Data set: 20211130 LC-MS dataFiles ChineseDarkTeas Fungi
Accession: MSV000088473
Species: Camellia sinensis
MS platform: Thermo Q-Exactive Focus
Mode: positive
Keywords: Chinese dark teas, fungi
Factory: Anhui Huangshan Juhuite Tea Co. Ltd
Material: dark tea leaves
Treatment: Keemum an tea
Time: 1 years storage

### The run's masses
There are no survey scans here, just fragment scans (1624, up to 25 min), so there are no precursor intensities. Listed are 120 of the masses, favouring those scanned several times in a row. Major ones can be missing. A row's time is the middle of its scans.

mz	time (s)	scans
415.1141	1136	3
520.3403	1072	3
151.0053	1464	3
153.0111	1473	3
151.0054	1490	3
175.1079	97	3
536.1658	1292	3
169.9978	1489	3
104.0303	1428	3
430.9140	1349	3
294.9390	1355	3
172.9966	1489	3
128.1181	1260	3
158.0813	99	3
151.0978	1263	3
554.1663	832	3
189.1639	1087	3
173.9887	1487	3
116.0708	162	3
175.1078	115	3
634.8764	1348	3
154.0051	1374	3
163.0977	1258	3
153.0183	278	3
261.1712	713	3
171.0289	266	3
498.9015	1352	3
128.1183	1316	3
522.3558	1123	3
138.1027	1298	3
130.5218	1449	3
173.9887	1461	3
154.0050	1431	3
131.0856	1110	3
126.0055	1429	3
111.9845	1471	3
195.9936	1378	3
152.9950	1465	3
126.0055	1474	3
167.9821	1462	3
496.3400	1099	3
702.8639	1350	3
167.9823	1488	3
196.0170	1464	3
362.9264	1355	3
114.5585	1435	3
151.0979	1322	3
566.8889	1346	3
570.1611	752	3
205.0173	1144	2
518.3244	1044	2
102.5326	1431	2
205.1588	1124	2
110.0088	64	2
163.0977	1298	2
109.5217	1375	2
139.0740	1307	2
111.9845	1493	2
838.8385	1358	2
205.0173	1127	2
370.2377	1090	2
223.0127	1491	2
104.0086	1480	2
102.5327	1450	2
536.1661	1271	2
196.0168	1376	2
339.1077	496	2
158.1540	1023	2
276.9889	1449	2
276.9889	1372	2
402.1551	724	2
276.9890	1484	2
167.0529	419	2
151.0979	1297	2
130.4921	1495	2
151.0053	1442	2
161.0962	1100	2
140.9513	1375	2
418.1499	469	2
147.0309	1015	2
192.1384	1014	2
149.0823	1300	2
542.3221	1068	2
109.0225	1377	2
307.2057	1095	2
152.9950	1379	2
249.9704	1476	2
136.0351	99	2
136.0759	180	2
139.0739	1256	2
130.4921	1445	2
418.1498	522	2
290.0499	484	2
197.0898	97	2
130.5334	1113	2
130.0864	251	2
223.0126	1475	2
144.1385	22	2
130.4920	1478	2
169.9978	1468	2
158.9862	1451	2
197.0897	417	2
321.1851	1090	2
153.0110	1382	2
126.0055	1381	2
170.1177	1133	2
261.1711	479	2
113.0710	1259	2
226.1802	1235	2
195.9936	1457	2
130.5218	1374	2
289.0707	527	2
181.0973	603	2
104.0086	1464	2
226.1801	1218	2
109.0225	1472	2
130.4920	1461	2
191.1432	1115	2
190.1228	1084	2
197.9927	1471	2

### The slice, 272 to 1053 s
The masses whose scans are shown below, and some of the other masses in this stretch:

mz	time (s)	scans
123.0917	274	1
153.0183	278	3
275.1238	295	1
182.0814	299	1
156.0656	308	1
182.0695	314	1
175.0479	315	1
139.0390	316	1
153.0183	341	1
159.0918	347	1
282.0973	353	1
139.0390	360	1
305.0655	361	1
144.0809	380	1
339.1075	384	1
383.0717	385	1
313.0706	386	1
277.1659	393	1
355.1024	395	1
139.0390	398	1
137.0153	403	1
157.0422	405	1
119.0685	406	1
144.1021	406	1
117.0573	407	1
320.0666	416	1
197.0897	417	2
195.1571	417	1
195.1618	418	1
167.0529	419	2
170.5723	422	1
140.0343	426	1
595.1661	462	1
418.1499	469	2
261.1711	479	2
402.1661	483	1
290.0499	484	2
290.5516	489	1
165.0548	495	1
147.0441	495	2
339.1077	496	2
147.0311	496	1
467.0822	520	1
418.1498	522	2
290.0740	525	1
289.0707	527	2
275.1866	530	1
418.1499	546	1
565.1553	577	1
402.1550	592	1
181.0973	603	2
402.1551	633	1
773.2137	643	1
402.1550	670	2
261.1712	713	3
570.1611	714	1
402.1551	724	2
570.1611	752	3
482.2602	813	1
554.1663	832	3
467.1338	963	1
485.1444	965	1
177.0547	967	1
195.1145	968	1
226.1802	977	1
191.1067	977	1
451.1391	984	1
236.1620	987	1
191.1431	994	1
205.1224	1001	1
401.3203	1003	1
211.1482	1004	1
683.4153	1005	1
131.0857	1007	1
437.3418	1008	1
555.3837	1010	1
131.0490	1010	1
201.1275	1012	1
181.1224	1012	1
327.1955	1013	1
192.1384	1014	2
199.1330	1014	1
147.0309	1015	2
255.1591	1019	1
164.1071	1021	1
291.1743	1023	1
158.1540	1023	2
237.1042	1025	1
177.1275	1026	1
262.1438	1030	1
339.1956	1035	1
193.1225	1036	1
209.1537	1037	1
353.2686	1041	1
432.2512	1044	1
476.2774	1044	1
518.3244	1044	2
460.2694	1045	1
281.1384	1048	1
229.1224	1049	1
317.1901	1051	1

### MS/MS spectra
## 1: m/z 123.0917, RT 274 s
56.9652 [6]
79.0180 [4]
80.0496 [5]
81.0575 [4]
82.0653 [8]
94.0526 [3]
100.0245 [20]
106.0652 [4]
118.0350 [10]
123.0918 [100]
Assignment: Ion formula probably C7H11N2+. This spectrum alone may not be enough to confirm it.

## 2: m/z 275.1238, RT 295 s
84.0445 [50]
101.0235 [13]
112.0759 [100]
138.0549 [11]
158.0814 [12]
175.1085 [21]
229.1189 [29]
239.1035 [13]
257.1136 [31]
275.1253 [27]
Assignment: Likely CCNC(=O)CCC(NC(=O)CCC(=O)O)C(=O)O (C11H18N2O6, [M+H]+). (p = 0.77). Likely class: Carboxylic acids and derivatives.
Annotated peaks:
- m/z 275.1253 C11H19N2O6+ precursor
- m/z 257.1136 C11H17N2O5+ (H2O lost)
- m/z 239.1035 C11H15N2O4+ (2 H2O lost)
- m/z 229.1189 C10H17N2O4+ (CH2O2 lost)
- m/z 175.1085 C7H15N2O3+ from *NC(CCC(=O)NCC)C(=O)O
- m/z 158.0814 C7H12NO3+ from *C(CCC(=O)NCC)C(=O)O
- m/z 138.0549 C7H8NO2+
- m/z 112.0759 C6H10NO+
- m/z 101.0235 C4H5O3+ from *C(=O)CCC(=O)O
- m/z 84.0445 C4H6NO+
Candidates for C11H18N2O6 [M+H]+, with the chance of each:
- CCNC(=O)CCC(NC(=O)CCC(=O)O)C(=O)O 77%
- other 23%

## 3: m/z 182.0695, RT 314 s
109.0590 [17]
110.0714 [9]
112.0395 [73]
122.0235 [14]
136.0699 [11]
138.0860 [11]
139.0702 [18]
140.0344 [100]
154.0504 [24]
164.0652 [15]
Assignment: Low-mass fragments fit 154.0504 C7H8NO3+, 140.0344 C6H6NO3+, 122.0235 C6H4NO2+, 112.0395 C5H6NO2+.

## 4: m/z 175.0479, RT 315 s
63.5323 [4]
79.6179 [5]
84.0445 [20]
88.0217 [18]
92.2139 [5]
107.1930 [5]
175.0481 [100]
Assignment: Ion formula C7H8N2NaO2+; adduct and structure open. This ion alone may not settle the call.

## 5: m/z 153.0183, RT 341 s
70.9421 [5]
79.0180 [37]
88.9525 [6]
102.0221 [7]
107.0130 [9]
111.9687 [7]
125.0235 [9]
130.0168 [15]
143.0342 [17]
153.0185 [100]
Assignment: Gallic acid, O=C(O)c1cc(O)c(O)c(O)c1 or a close isomer (C7H6O5, [M+H-H2O]+).

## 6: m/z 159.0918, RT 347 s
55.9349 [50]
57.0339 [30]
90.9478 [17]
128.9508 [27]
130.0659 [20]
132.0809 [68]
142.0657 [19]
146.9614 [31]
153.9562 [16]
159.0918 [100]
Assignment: Ion formula probably C10H11N2+.

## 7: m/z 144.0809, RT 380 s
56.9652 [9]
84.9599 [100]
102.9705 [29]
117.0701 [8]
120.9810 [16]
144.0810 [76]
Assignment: Ion formula probably C10H10N+. Much of the strong signal is not assigned to this ion.

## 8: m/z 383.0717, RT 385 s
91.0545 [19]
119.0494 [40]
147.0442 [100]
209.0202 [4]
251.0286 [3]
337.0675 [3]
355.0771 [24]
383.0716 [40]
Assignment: Mass differences fit CO to 355.0771. Ranked ion formulas (unconfirmed): C15H15N2O10+ 0.73. If right, neutral C15H14N2O10, [M+H]+. Assuming C15H15N2O10+: assigned ions: 355.0771 C14H15N2O9+, 209.0202 C8H5N2O5+, 147.0442 C9H7O2+, 119.0494 C8H7O+, 91.0545 C7H7+.

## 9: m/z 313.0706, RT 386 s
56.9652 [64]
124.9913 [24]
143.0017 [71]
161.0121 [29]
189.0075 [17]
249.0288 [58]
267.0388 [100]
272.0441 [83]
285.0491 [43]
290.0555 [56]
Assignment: Reads as calcium adduct ion (CaC11H17N2O6+). (p = 0.64)

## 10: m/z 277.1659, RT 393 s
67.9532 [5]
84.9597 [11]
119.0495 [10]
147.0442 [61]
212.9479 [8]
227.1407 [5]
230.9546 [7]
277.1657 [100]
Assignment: Tentatively Coumaroyl agmatine, NC(N)=NCCCCNC(=O)C=Cc1ccc(O)cc1 (C14H20N4O2, [M+H]+). (p = 0.55). Likely class: Cinnamic acids and derivatives.
Annotated peaks:
- m/z 277.1657 C14H21N4O2+ precursor
- m/z 147.0442 C9H7O2+
- m/z 119.0495 C8H7O+
Candidates for C14H20N4O2 [M+H]+, with the chance of each:
- Coumaroyl agmatine, NC(N)=NCCCCNC(=O)C=Cc1ccc(O)cc1 55%
- other 45%

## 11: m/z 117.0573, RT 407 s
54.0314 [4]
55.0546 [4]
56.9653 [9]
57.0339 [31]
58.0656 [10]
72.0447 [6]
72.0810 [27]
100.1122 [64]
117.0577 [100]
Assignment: Not annotated.

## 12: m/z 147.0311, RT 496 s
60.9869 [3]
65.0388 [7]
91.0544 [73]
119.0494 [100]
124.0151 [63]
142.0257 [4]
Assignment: Low-mass fragments fit 65.0388 C5H5+.

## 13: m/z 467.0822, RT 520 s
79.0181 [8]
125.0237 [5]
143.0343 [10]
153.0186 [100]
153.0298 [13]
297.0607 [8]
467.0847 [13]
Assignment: Ion C20H19O13+, likely [M+H-H2O]+ of C20H20O14; structure open. (p = 0.90). Likely class: Benzene and substituted derivatives.
Annotated peaks:
- m/z 467.0847 C20H19O13+ precursor
- m/z 297.0607 C13H13O8+
- m/z 153.0186 C7H5O4+
- m/z 143.0343 C6H7O4+
- m/z 125.0237 C6H5O3+
- m/z 79.0181 C5H3O+
Candidates for C20H20O14 [M+H-H2O]+, with the chance of each:
- Hamamelitannin, O=C(OCC1OC(O)C(O)(COC(=O)c2cc(O)c(O)c(O)c2)C1O)c1cc(O)c(O)c(O)c1 10%
- O=C(OCC1OC(O)C(OC(=O)c2cc(O)c(O)c(O)c2)C(O)C1O)c1cc(O)c(O)c(O)c1 9%
- O=C(OCC1OC(OC(=O)c2cc(O)c(O)c(O)c2)C(O)C(O)C1O)c1cc(O)c(O)c(O)c1 8%
- O=CC(O)C(O)C(OC(=O)c1cc(O)c(O)c(O)c1)C(O)COC(=O)c1cc(O)c(O)c(O)c1 6%
- O=C(OCC1OC(O)C(O)C(OC(=O)c2cc(O)c(O)c(O)c2)C1O)c1cc(O)c(O)c(O)c1 4%
- other 63%

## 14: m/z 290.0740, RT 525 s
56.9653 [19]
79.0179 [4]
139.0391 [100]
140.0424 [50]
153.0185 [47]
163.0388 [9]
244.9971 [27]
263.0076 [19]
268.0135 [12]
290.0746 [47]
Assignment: Ion C15H13O6+, likely [M+H]+ of C15H12O6; structure open. What was isolated is the M+1 isotope of that ion. (p = 0.93)

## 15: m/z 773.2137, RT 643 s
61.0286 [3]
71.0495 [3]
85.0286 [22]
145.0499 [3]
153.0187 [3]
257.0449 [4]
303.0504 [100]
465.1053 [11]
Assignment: Ion C33H41O21+, likely [M+H]+ of C33H40O21; structure open. (p = 0.97). Likely class: Flavonoids.
Annotated peaks:
- m/z 303.0504 C15H11O7+
- m/z 85.0286 C4H5O2+
Candidates for C33H40O21 [M+H]+, with the chance of each:
- CC1OC(OC2C(Oc3c(-c4ccc(O)c(O)c4)oc4cc(OC5OC(CO)C(O)C(O)C5O)cc(O)c4c3=O)OC(CO)C(O)C2O)C(O)C(O)C1O 8%
- CC1OC(OCC2OC(Oc3c(-c4ccc(O)cc4)oc4cc(O)c(OC5OC(CO)C(O)C(O)C5O)c(O)c4c3=O)C(O)C(O)C2O)C(O)C(O)C1O 4%
- CC1OC(OCC2OC(Oc3cc(O)c4c(=O)c(OC5OC(CO)C(O)C(O)C5O)c(-c5ccc(O)c(O)c5)oc4c3)C(O)C(O)C2O)C(O)C(O)C1O 3%
- other 85%

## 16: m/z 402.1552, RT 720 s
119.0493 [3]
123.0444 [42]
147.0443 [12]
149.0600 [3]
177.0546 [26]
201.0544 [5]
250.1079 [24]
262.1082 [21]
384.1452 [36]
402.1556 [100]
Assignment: Tentatively Puerins I-IV, CCN1C(=O)CCC1c1c(O)cc(O)c2c1OC(c1ccc(O)c(O)c1)C(O)C2 (C21H23NO7, [M+H]+). (p = 0.60). Likely class: Flavonoids.
Annotated peaks:
- m/z 402.1556 C21H24NO7+ precursor
- m/z 384.1452 C21H22NO6+ (H2O lost)
- m/z 262.1082 C14H16NO4+
- m/z 250.1079 C13H16NO4+
- m/z 201.0544 C12H9O3+
- m/z 177.0546 C10H9O3+
- m/z 149.0600 C9H9O2+
- m/z 147.0443 C9H7O2+
- m/z 123.0444 C7H7O2+
- m/z 119.0493 C8H7O+
Candidates for C21H23NO7 [M+H]+, with the chance of each:
- Puerins I-IV, CCN1C(=O)CCC1c1c(O)cc(O)c2c1OC(c1ccc(O)c(O)c1)C(O)C2 60%
- CCN1C(=O)CCC1c1c(O)cc2c(c1O)CC(O)C(c1ccc(O)c(O)c1)O2 (in silico) 3%
- other 37%

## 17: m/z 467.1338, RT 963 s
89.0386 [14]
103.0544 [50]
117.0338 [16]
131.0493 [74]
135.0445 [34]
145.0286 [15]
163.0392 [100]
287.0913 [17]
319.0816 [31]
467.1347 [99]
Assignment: Ion formula C25H23O9+; adduct and structure open. (p = 1.00).
Annotated peaks:
- m/z 467.1347 C25H23O9+ precursor
- m/z 319.0816 C16H15O7+
- m/z 287.0913 C16H15O5+
- m/z 163.0392 C9H7O3+
- m/z 145.0286 C9H5O2+
- m/z 135.0445 C8H7O2+
- m/z 131.0493 C9H7O+
- m/z 117.0338 C8H5O+
- m/z 103.0544 C8H7+
- m/z 89.0386 C7H5+

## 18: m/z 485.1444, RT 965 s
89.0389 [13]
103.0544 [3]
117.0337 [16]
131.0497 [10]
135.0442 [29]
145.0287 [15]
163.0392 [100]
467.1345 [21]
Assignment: Ion formula C25H25O10+; adduct and structure open. (p = 1.00). Likely class: Organooxygen compounds.
Annotated peaks:
- m/z 467.1345 C25H23O9+ (H2O lost)
- m/z 163.0392 C9H7O3+
- m/z 145.0287 C9H5O2+
- m/z 135.0442 C8H7O2+
- m/z 131.0497 C9H7O+
- m/z 117.0337 C8H5O+
- m/z 89.0389 C7H5+

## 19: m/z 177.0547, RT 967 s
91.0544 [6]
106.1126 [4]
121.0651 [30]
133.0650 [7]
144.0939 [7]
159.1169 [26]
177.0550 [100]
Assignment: [M+H]+ of C10H8O3; a weak lead is herniarin, COc1ccc2ccc(=O)oc2c1 or something close to it. (p = 0.61). Likely class: Coumarins and derivatives.
Annotated peaks:
- m/z 177.0550 C10H9O3+ precursor
- m/z 133.0650 C9H9O+ (CO2 lost)
- m/z 121.0651 C8H9O+ (C2O2 lost)
- m/z 91.0544 C7H7+ (C3H2O3 lost)
Candidates for C10H8O3 [M+H]+, with the chance of each:
- herniarin, COc1ccc2ccc(=O)oc2c1 48%
- 6-methoxycoumarin, COc1ccc2oc(=O)ccc2c1 6%
- 6-methoxy-3-methylidene-2-benzofuran-1-one, C=C1OC(=O)c2cc(OC)ccc21 4%
- other 42%

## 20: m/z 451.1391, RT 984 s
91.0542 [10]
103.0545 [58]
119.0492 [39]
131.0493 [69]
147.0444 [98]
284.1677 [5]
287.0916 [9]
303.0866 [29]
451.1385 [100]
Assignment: Ion formula C25H23O8+; adduct and structure open. (p = 1.00).
Annotated peaks:
- m/z 451.1385 C25H23O8+ precursor
- m/z 303.0866 C16H15O6+
- m/z 287.0916 C16H15O5+
- m/z 147.0444 C9H7O2+
- m/z 131.0493 C9H7O+
- m/z 119.0492 C8H7O+
- m/z 103.0545 C8H7+
- m/z 91.0542 C7H7+

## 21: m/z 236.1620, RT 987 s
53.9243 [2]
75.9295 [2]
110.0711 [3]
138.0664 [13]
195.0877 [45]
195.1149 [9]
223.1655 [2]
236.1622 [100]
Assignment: No annotation.

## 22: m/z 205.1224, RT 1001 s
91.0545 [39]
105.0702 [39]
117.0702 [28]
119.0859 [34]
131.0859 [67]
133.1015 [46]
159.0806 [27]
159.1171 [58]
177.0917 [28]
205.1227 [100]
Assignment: Ion formula C13H17O2+; adduct and structure open. (p = 1.00).
Annotated peaks:
- m/z 205.1227 C13H17O2+ precursor
- m/z 177.0917 C11H13O2+ (C2H4 lost)
- m/z 159.1171 C12H15+ (CH2O2 lost)
- m/z 159.0806 C11H11O+ (C2H6O lost)
- m/z 133.1015 C10H13+ (C3H4O2 lost)
- m/z 131.0859 C10H11+ (C3H6O2 lost)
- m/z 119.0859 C9H11+ (C4H6O2 lost)
- m/z 117.0702 C9H9+ (C4H8O2 lost)
- m/z 105.0702 C8H9+
- m/z 91.0545 C7H7+

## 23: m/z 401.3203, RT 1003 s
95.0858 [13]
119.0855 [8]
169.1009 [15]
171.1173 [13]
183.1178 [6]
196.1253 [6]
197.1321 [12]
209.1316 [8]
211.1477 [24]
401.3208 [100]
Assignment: Ion formula probably C30H41+. This ion alone may not settle the call. (p = 0.79).
Annotated peaks:
- m/z 401.3208 C30H41+ precursor
- m/z 211.1477 C16H19+
- m/z 197.1321 C15H17+
- m/z 196.1253 C15H16+•
- m/z 183.1178 C14H15+
- m/z 171.1173 C13H15+
- m/z 169.1009 C13H13+
- m/z 119.0855 C9H11+
- m/z 95.0858 C7H11+

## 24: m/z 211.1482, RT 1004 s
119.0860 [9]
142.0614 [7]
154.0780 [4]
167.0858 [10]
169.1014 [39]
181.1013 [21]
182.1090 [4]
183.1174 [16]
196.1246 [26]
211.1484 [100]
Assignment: Ion formula C16H19+; adduct and structure open. (p = 0.99).
Annotated peaks:
- m/z 211.1484 C16H19+ precursor
- m/z 196.1246 C15H16+•
- m/z 183.1174 C14H15+ (C2H4 lost)
- m/z 181.1013 C14H13+ (C2H6 lost)
- m/z 169.1014 C13H13+ (C3H6 lost)
- m/z 167.0858 C13H11+ (C3H8 lost)
- m/z 119.0860 C9H11+ (C7H8 lost)

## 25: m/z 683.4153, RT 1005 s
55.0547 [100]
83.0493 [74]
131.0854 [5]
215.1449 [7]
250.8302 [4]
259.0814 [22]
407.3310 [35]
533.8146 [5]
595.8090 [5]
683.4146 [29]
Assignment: Ranked ion formulas (unconfirmed): C40H59O9+ 0.78. If right, neutral C40H58O9, [M+H]+. Assuming C40H59O9+: peaks explained: 407.3310 C29H43O+, 259.0814 C11H15O7+, 131.0854 C10H11+, 83.0493 C5H7O+, 55.0547 C4H7+.

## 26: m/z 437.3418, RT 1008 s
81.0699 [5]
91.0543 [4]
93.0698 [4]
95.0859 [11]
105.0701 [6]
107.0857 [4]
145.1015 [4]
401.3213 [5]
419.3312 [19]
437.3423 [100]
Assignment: Ion formula C30H45O2+; adduct and structure open. (p = 1.00).
Annotated peaks:
- m/z 437.3423 C30H45O2+ precursor
- m/z 419.3312 C30H43O+ (H2O lost)
- m/z 401.3213 C30H41+ (2 H2O lost)
- m/z 145.1015 C11H13+
- m/z 107.0857 C8H11+
- m/z 105.0701 C8H9+
- m/z 95.0859 C7H11+
- m/z 93.0698 C7H9+
- m/z 91.0543 C7H7+
- m/z 81.0699 C6H9+

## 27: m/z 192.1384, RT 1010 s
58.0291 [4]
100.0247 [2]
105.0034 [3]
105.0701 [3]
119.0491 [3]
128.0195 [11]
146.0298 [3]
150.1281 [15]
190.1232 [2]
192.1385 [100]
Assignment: Ion C12H18NO+, likely [M+H]+ of C12H17NO; structure open. (p = 0.94).
Annotated peaks:
- m/z 192.1385 C12H18NO+ precursor
- m/z 150.1281 C10H16N+ (C2H2O lost)
- m/z 119.0491 C8H7O+ (C4H11N lost)
- m/z 105.0701 C8H9+ (C4H9NO lost)
- m/z 58.0291 C2H4NO+
Candidates for C12H17NO [M+H]+, with the chance of each:
- 3-methyl-3-azatetracyclo[5.4.1.02,6.08,11]dodecan-4-one, CN1C(=O)CC2C3CC(C4CCC34)C21 6%
- N-(2,6-Diethylphenyl)acetamide, CCc1cccc(CC)c1NC(C)=O 4%
- DEET, CCN(CC)C(=O)c1cccc(C)c1 3%
- other 87%

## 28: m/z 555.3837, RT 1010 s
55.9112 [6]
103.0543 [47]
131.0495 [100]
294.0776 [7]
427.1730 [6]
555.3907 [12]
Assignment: Low-mass fragments fit 103.0543 C8H7+. Ranked ion formulas (unconfirmed): C38H51O3+ 0.50.

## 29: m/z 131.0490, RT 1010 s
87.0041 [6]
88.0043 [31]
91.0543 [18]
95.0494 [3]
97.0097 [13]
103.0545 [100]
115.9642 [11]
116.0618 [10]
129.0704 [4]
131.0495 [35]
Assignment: Tentatively Cinnamic acid, O=C(O)C=Cc1ccccc1 (C9H8O2, [M+H-H2O]+). (p = 0.66).
Annotated peaks:
- m/z 131.0495 C9H7O+ precursor
- m/z 103.0545 C8H7+ (CO lost)
Candidates for C9H8O2 [M+H-H2O]+, with the chance of each:
- Cinnamic acid, O=C(O)C=Cc1ccccc1 66%
- other 34%

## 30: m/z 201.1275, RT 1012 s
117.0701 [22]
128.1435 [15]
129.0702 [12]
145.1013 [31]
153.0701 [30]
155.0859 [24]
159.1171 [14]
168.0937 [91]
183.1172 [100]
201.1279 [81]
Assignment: Ion formula C14H17O+; adduct and structure open. (p = 0.98).
Annotated peaks:
- m/z 201.1279 C14H17O+ precursor
- m/z 183.1172 C14H15+ (H2O lost)
- m/z 168.0937 C13H12+•
- m/z 159.1171 C12H15+ (C2H2O lost)
- m/z 155.0859 C12H11+ (C2H6O lost)
- m/z 153.0701 C12H9+
- m/z 145.1013 C11H13+ (C3H4O lost)
- m/z 129.0702 C10H9+ (C4H8O lost)
- m/z 117.0701 C9H9+ (C5H8O lost)

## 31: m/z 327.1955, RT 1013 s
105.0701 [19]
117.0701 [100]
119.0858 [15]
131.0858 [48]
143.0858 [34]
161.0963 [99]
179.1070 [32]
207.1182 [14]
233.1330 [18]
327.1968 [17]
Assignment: Ion formula C21H27O3+; adduct and structure open. (p = 1.00). Likely class: Benzene and substituted derivatives.
Annotated peaks:
- m/z 327.1968 C21H27O3+ precursor
- m/z 233.1330 C18H17+
- m/z 207.1182 C16H15+
- m/z 179.1070 C11H15O2+
- m/z 161.0963 C11H13O+
- m/z 143.0858 C11H11+
- m/z 131.0858 C10H11+
- m/z 119.0858 C9H11+
- m/z 117.0701 C9H9+
- m/z 105.0701 C8H9+

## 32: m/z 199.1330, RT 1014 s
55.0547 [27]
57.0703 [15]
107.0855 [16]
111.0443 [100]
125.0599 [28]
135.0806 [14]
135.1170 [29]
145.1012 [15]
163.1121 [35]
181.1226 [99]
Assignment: Ion formula C11H19O3+; adduct and structure open. (p = 1.00).
Annotated peaks:
- m/z 181.1226 C11H17O2+ (H2O lost)
- m/z 163.1121 C11H15O+ (2 H2O lost)
- m/z 145.1012 C11H13+ (3 H2O lost)
- m/z 135.1170 C10H15+ (CH2O2 + H2O lost)
- m/z 135.0806 C9H11O+
- m/z 125.0599 C7H9O2+ (C4H10O lost)
- m/z 111.0443 C6H7O2+ (C5H12O lost)
- m/z 107.0855 C8H11+ (C3H8O3 lost)
- m/z 57.0703 C4H9+
- m/z 55.0547 C4H7+

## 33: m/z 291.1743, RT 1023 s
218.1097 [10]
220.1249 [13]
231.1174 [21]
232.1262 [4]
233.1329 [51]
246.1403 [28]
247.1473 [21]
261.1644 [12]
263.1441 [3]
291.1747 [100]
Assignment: Ion formula probably C21H23O+. (p = 0.77).
Annotated peaks:
- m/z 291.1747 C21H23O+ precursor
- m/z 263.1441 C19H19O+ (C2H4 lost)
- m/z 261.1644 C20H21+ (CH2O lost)
- m/z 246.1403 C19H18+•
- m/z 233.1329 C18H17+ (C3H6O lost)
- m/z 231.1174 C18H15+ (C3H8O lost)
- m/z 220.1249 C17H16+•
- m/z 218.1097 C17H14+•

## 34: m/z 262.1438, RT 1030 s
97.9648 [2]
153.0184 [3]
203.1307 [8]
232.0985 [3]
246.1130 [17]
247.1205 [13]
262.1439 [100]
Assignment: Ion C15H20NO3+, likely [M+H]+ of C15H19NO3; structure open. (p = 0.94). Likely class: Benzoxazoles.
Annotated peaks:
- m/z 262.1439 C15H20NO3+ precursor
- m/z 247.1205 C14H17NO3+•
- m/z 246.1130 C14H16NO3+ (CH4 lost)
- m/z 203.1307 C13H17NO+•

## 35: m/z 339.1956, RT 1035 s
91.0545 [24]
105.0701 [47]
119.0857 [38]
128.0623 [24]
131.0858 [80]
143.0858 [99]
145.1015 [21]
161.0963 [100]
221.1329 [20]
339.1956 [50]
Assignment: Ion formula C22H27O3+; adduct and structure open. (p = 0.99).
Annotated peaks:
- m/z 339.1956 C22H27O3+ precursor
- m/z 221.1329 C17H17+
- m/z 161.0963 C11H13O+
- m/z 145.1015 C11H13+
- m/z 143.0858 C11H11+
- m/z 131.0858 C10H11+
- m/z 128.0623 C10H8+•
- m/z 119.0857 C9H11+
- m/z 105.0701 C8H9+
- m/z 91.0545 C7H7+

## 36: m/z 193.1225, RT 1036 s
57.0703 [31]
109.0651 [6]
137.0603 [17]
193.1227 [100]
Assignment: Ion C12H17O2+, likely [M+H]+ of C12H16O2; structure open. (p = 0.97). Likely class: Benzene and substituted derivatives.
Annotated peaks:
- m/z 193.1227 C12H17O2+ precursor
- m/z 137.0603 C8H9O2+ (C4H8 lost)
- m/z 109.0651 C7H9O+ (C5H8O lost)
- m/z 57.0703 C4H9+
Candidates for C12H16O2 [M+H]+, with the chance of each:
- 3-tert-butyl-4-methoxybenzaldehyde, COc1ccc(C=O)cc1C(C)(C)C 10%
- 5-tert-butyl-2-methoxybenzaldehyde, COc1ccc(C(C)(C)C)cc1C=O 5%
- other 85%

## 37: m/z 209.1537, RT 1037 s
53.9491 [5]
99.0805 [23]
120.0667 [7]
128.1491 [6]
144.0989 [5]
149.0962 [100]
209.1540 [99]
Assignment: Ion C13H21O2+, likely [M+H]+ of C13H20O2; structure open. (p = 0.88).
Annotated peaks:
- m/z 209.1540 C13H21O2+ precursor
- m/z 149.0962 C10H13O+ (C3H8O lost)
- m/z 99.0805 C6H11O+

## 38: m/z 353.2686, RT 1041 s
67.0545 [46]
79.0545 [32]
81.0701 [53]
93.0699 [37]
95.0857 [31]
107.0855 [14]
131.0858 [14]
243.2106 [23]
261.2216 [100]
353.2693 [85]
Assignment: Ion formula C21H37O4+; adduct and structure open. (p = 1.00). Likely class: Fatty Acyls.
Annotated peaks:
- m/z 353.2693 C21H37O4+ precursor
- m/z 261.2216 C18H29O+ (C3H8O3 lost)
- m/z 243.2106 C18H27+
- m/z 131.0858 C10H11+
- m/z 107.0855 C8H11+
- m/z 95.0857 C7H11+
- m/z 93.0699 C7H9+
- m/z 81.0701 C6H9+
- m/z 79.0545 C6H7+
- m/z 67.0545 C5H7+

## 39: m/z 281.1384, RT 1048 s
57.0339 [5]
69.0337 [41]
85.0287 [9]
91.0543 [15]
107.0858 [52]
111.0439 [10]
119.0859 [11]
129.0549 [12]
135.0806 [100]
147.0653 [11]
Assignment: Ion formula C15H21O5+; adduct and structure open. (p = 0.99).
Annotated peaks:
- m/z 147.0653 C6H11O4+
- m/z 135.0806 C9H11O+
- m/z 129.0549 C6H9O3+
- m/z 119.0859 C9H11+
- m/z 111.0439 C6H7O2+
- m/z 107.0858 C8H11+
- m/z 91.0543 C7H7+
- m/z 85.0287 C4H5O2+
- m/z 69.0337 C4H5O+
- m/z 57.0339 C3H5O+

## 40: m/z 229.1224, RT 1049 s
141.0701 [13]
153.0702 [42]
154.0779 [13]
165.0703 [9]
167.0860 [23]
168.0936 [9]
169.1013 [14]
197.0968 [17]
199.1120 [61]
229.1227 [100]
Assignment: Ion formula C15H17O2+; adduct and structure open. (p = 1.00).
Annotated peaks:
- m/z 229.1227 C15H17O2+ precursor
- m/z 199.1120 C14H15O+ (CH2O lost)
- m/z 197.0968 C14H13O+ (CH4O lost)
- m/z 169.1013 C13H13+ (C2H4O2 lost)
- m/z 168.0936 C13H12+•
- m/z 167.0860 C13H11+ (C2H6O2 lost)
- m/z 165.0703 C13H9+
- m/z 154.0779 C12H10+•
- m/z 153.0702 C12H9+ (C3H8O2 lost)
- m/z 141.0701 C11H9+ (C4H8O2 lost)

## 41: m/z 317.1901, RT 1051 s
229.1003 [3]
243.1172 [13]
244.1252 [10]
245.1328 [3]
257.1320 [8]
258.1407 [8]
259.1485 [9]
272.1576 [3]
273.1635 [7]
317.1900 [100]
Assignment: Ion formula C23H25O+; adduct and structure open. (p = 0.95).
Annotated peaks:
- m/z 317.1900 C23H25O+ precursor
- m/z 273.1635 C21H21+ (C2H4O lost)
- m/z 259.1485 C20H19+ (C3H6O lost)
- m/z 258.1407 C20H18+•
- m/z 245.1328 C19H17+ (C4H8O lost)
- m/z 244.1252 C19H16+•
- m/z 243.1172 C19H15+ (C4H10O lost)

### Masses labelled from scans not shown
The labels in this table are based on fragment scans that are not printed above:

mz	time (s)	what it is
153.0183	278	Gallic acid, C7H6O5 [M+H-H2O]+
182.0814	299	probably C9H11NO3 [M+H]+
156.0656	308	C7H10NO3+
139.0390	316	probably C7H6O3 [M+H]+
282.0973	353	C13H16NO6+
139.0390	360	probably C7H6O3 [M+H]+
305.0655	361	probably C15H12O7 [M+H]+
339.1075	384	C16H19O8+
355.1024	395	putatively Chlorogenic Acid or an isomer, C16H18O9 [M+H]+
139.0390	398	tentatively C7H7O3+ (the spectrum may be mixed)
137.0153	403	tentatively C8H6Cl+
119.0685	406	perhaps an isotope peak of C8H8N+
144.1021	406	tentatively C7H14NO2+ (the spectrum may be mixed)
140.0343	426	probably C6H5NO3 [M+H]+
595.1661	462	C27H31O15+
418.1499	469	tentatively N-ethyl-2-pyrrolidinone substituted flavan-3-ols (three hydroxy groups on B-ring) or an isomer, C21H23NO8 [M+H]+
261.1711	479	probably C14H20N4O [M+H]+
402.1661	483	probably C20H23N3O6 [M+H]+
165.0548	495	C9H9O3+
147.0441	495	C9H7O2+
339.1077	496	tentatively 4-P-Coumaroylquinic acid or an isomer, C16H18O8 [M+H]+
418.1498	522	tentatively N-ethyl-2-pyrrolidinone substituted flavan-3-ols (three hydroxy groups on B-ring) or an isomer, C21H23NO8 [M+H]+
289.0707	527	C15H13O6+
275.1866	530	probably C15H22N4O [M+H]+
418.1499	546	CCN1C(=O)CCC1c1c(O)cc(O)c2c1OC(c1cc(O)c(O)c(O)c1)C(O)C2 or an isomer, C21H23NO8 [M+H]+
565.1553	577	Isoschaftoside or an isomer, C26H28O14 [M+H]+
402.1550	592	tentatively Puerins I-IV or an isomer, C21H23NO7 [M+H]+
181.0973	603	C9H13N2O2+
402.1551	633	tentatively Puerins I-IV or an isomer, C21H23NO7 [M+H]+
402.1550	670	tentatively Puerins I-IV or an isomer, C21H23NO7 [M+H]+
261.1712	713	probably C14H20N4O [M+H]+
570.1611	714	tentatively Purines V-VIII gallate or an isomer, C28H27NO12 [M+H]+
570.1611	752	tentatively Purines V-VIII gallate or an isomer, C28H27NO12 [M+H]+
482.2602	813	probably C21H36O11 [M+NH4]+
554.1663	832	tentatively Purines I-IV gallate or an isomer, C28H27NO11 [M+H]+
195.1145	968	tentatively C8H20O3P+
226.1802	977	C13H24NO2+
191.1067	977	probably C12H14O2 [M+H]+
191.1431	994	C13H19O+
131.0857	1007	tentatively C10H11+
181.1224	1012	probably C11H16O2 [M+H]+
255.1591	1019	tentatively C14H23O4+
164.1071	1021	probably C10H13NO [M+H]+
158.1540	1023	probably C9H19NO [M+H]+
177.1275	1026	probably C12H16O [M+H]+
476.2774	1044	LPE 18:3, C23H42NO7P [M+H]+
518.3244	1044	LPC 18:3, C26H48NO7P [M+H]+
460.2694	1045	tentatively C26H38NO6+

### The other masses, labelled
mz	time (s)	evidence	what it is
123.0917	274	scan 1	tentatively C7H11N2+
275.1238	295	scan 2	likely CCNC(=O)CCC(NC(=O)CCC(=O)O)C(=O)O, C11H18N2O6 [M+H]+
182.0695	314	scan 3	unlabelled
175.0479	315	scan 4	probably C7H8N2NaO2+
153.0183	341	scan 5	likely Gallic acid or an isomer, C7H6O5 [M+H-H2O]+
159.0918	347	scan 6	tentatively C10H11N2+
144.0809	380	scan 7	tentatively C10H10N+ (the spectrum may be mixed)
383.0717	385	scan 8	unlabelled
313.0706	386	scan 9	probably a calcium adduct ion
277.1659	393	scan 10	tentatively Coumaroyl agmatine, C14H20N4O2 [M+H]+
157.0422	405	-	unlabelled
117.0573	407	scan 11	unlabelled
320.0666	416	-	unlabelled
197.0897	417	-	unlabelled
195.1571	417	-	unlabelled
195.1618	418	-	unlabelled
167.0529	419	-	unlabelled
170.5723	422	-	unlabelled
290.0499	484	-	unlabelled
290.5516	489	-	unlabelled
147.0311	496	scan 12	unlabelled
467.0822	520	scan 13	probably C20H20O14 [M+H-H2O]+
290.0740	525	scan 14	perhaps an isotope peak of C15H13O6+
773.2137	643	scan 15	probably C33H40O21 [M+H]+
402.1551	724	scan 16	tentatively Puerins I-IV, C21H23NO7 [M+H]+
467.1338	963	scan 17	C25H23O9+
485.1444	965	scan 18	C25H25O10+
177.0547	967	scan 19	tentatively herniarin or an isomer, C10H8O3 [M+H]+
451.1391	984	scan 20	C25H23O8+
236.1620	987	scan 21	unlabelled
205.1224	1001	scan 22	C13H17O2+
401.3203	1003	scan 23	tentatively C30H41+
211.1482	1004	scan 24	C16H19+
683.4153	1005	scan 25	unlabelled
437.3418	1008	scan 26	C30H45O2+
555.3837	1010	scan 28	unlabelled
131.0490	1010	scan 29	tentatively Cinnamic acid, C9H8O2 [M+H-H2O]+
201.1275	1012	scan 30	C14H17O+
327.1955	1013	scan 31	C21H27O3+
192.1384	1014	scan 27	probably C12H17NO [M+H]+
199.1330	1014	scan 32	C11H19O3+
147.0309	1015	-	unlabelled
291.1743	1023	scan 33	tentatively C21H23O+
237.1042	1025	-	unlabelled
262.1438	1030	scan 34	probably C15H19NO3 [M+H]+
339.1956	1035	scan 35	C22H27O3+
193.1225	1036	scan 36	probably C12H16O2 [M+H]+
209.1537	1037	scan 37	probably C13H20O2 [M+H]+
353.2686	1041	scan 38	C21H37O4+
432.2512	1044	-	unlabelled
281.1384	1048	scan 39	C15H21O5+
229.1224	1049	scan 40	C15H17O2+
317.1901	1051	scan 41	C23H25O+